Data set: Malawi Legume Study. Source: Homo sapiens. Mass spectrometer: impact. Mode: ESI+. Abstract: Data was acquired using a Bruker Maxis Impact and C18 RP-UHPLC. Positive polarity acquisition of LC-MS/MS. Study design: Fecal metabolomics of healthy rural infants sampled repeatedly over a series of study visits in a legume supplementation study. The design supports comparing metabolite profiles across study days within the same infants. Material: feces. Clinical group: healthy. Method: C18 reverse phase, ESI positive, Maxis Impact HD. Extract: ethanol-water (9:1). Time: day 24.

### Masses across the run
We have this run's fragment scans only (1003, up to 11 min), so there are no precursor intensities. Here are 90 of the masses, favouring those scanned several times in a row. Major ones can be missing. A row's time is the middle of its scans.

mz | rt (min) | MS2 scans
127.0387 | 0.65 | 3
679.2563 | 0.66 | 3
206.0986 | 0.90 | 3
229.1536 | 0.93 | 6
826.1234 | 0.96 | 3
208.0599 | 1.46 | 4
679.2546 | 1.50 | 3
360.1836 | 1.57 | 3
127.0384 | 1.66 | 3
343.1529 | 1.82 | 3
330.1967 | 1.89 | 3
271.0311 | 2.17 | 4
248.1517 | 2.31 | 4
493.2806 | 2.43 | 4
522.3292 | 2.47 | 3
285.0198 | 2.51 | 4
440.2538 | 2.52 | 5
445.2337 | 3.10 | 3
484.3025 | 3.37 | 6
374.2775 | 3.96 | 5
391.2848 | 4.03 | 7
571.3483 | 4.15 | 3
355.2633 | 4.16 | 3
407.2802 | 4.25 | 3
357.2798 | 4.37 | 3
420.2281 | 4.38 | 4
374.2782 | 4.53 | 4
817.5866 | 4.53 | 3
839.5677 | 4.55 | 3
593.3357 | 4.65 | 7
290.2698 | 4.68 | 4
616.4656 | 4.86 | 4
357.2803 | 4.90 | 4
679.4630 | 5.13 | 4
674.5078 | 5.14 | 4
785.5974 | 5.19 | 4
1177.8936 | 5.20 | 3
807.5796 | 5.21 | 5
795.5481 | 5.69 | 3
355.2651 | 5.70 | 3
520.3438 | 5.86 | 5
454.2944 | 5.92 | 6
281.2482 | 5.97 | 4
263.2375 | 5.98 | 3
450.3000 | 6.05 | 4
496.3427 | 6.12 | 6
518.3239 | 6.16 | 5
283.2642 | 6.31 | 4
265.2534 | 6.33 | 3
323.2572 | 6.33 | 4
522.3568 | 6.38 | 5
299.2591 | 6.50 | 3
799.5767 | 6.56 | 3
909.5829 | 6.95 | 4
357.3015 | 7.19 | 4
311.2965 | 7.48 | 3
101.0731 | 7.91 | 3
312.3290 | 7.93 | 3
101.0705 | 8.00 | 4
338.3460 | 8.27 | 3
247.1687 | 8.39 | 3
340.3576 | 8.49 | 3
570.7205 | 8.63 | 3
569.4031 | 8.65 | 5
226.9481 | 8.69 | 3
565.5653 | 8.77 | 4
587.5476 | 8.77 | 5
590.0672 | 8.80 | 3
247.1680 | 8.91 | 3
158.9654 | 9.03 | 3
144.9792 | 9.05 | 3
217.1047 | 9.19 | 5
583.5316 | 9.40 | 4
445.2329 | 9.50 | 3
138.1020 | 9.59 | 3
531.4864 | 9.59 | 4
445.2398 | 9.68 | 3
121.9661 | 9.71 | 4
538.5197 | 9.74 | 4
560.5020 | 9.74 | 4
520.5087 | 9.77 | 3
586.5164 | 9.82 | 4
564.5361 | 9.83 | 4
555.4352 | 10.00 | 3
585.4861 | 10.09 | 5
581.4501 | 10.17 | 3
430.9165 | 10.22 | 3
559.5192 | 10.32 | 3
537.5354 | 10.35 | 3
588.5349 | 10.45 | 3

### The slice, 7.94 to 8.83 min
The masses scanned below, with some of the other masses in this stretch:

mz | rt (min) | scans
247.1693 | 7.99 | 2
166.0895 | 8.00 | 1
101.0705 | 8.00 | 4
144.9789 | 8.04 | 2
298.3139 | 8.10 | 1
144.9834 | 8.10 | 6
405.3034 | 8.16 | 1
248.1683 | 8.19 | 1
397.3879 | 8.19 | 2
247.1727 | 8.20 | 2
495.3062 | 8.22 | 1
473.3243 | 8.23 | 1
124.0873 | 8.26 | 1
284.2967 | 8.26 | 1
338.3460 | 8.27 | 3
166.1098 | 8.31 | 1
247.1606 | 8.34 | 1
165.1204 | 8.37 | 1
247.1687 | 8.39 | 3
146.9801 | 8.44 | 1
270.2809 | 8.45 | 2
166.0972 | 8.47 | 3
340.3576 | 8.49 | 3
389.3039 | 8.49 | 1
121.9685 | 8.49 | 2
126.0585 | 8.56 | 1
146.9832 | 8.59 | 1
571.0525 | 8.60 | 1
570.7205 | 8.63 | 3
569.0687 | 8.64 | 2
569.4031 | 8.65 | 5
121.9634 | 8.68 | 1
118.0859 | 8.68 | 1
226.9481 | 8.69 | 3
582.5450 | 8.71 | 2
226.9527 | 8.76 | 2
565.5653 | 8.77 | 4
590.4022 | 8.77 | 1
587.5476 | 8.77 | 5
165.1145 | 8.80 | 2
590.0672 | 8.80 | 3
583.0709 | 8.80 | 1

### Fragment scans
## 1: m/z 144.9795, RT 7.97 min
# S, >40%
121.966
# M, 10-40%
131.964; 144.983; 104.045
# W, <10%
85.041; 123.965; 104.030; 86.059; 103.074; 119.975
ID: Likely inorganic or metal-containing ion. (p = 0.80)

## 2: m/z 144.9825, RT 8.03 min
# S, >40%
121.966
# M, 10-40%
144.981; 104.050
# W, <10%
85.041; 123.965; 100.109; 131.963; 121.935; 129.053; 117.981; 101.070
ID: Likely inorganic or metal-containing ion. (p = 0.80)

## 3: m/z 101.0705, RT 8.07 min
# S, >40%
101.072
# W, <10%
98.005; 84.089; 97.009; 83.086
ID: Likely formula C4H8N2O ([M+H]+, ion C4H9N2O+).

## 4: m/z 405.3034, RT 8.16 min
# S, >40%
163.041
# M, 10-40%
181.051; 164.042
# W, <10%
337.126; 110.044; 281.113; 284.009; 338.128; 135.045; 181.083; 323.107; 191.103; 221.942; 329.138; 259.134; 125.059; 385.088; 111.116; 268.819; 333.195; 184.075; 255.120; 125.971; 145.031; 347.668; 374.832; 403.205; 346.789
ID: Ion formula probably C25H41O4+. A better scan would help confirm this. Much of the strong signal is not assigned to this ion.

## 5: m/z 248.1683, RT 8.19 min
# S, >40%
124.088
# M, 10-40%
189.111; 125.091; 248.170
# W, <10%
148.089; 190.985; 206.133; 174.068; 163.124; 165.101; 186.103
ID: Ion formula probably C12H19N6+. What was isolated is the M+1 isotope of that ion. (p = 0.81)

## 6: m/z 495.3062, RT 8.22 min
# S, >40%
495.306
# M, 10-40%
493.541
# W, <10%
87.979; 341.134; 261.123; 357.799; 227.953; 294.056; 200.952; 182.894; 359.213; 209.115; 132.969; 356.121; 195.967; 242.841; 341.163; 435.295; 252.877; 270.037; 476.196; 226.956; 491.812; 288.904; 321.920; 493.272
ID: Ion formula probably C29H44NaO5+. This ion alone may not settle the call.

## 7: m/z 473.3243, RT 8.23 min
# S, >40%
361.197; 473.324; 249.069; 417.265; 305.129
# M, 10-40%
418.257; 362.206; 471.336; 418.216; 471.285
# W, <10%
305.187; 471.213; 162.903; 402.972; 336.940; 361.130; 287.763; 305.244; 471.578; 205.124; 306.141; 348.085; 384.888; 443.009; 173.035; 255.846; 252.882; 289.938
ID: Ion formula probably C29H45O5+. A better scan would help confirm this.

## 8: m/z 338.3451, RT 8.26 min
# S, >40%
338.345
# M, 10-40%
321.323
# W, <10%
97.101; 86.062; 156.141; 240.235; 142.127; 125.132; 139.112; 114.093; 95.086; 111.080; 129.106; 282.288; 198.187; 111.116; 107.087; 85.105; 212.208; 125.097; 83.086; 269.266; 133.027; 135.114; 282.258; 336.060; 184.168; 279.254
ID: Ion formula C22H44NO+; adduct and structure open. A better scan would help confirm this.

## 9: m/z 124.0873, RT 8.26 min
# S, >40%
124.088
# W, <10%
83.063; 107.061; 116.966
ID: Ion formula C6H10N3+; adduct and structure open.

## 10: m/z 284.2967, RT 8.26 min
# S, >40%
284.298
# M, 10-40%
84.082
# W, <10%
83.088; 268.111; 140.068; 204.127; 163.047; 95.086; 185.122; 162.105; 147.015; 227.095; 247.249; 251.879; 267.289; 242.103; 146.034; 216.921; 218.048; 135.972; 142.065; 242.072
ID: By mass alone: 84.082 C5H10N+. Commonly read as 84.082 (lysine or pipecolate immonium), though other structures fit.

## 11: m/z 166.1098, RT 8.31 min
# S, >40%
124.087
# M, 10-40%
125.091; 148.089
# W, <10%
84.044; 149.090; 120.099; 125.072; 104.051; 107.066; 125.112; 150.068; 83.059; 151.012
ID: By mass alone: 125.072 C6H9N2O+. Formula candidates: C7H12N5+ 0.13.

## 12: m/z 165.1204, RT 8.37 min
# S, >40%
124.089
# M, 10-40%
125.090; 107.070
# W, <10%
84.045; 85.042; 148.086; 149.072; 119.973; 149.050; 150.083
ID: Ion formula probably C9H14N3+. What was isolated is the M+1 isotope of that ion.

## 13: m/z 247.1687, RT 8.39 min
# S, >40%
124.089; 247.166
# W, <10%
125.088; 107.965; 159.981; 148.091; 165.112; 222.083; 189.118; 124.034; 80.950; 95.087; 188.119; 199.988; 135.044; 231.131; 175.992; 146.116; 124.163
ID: Ion formula probably C16H23O2+. A better scan would help confirm this. (p = 0.87).
Assigned peaks:
  135.044 = C8H7O2+ (loss of C8H16)

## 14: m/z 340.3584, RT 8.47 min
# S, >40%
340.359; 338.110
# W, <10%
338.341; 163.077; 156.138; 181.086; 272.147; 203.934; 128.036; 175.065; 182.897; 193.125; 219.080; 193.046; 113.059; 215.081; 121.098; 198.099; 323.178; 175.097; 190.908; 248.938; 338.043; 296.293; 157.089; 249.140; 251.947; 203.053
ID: Ion formula probably C22H46NO+. A better scan would help confirm this.

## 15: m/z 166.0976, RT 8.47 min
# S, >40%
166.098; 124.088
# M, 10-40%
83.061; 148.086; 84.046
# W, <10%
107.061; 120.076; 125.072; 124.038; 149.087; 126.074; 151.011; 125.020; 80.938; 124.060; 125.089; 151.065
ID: Likely formula C8H11N3O ([M+H]+, ion C8H12N3O+).

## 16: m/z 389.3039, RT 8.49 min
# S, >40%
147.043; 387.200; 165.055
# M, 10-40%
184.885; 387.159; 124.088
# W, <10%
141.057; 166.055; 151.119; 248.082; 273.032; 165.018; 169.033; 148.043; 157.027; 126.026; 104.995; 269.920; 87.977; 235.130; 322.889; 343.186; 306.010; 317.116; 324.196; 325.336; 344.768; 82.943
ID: Likely formula C25H40O3 ([M+H]+, ion C25H41O3+). A better scan would help confirm this. (p = 0.71).
Assigned peaks:
  147.043 = C9H7O2+
  165.055 = C9H9O3+
Possible structures for C25H40O3 [M+H]+ (probability):
  Hexadecyl 3-(4-hydroxyphenyl)prop-2-enoate, CCCCCCCCCCCCCCCCOC(=O)C=Cc1ccc(O)cc1 0.20
  3-(4-hexadecoxyphenyl)prop-2-enoic acid, CCCCCCCCCCCCCCCCOc1ccc(C=CC(=O)O)cc1 0.08
  3-(2-hexadecoxyphenyl)prop-2-enoic acid, CCCCCCCCCCCCCCCCOc1ccccc1C=CC(=O)O 0.04
  something else 0.68

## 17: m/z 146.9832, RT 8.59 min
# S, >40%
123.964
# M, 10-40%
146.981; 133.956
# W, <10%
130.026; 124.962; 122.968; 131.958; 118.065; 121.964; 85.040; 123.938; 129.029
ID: Likely inorganic or metal-containing ion. (p = 0.80)

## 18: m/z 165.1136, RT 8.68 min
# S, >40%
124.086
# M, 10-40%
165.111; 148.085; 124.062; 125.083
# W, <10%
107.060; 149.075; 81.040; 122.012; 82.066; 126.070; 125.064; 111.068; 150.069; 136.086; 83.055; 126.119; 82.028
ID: Ion formula probably C8H13N4+. A better scan would help confirm this. (p = 0.83).
Assigned peaks:
  82.066 = C5H8N+ (loss of C3H5N3)
  107.060 = C6H7N2+ (loss of C2H6N2)
  124.086 = C6H10N3+ (loss of C2H3N)
  125.083 = C5H9N4+ (loss of C3H4)

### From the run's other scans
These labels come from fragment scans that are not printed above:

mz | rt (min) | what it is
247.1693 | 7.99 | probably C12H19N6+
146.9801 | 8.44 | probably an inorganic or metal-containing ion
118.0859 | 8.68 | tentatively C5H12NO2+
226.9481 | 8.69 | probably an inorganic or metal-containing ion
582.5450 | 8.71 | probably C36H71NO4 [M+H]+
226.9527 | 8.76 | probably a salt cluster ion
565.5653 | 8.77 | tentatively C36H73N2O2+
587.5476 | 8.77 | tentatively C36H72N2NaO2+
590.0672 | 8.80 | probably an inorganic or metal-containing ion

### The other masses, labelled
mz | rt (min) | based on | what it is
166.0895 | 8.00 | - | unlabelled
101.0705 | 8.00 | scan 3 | probably C4H8N2O [M+H]+
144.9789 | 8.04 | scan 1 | probably an inorganic or metal-containing ion
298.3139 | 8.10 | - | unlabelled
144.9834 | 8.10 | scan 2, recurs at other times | probably an inorganic or metal-containing ion (perhaps background, or a peak's tail)
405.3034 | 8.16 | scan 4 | tentatively C25H41O4+ (the spectrum may be mixed)
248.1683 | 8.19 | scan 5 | perhaps an isotope peak of C12H19N6+
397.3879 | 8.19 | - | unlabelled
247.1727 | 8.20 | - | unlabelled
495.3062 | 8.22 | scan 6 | tentatively C29H44NaO5+
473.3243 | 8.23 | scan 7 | tentatively C29H45O5+
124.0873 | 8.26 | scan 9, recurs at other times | probably C6H10N3+ (perhaps background, or a peak's tail)
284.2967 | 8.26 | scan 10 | unlabelled
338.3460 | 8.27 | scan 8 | probably C22H44NO+
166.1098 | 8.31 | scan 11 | unlabelled
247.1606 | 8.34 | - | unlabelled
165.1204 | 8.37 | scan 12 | perhaps an isotope peak of C9H14N3+
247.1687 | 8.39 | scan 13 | tentatively C16H23O2+
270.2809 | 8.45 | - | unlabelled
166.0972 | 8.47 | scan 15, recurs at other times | probably C8H11N3O [M+H]+ (perhaps background, or a peak's tail)
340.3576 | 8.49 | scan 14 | tentatively C22H46NO+
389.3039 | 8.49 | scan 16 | probably C25H40O3 [M+H]+
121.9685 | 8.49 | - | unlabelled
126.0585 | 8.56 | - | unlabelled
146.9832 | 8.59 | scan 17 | probably an inorganic or metal-containing ion
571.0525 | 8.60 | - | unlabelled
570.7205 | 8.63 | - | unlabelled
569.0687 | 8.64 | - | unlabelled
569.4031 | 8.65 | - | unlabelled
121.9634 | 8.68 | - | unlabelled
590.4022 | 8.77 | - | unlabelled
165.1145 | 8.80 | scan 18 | tentatively C8H13N4+
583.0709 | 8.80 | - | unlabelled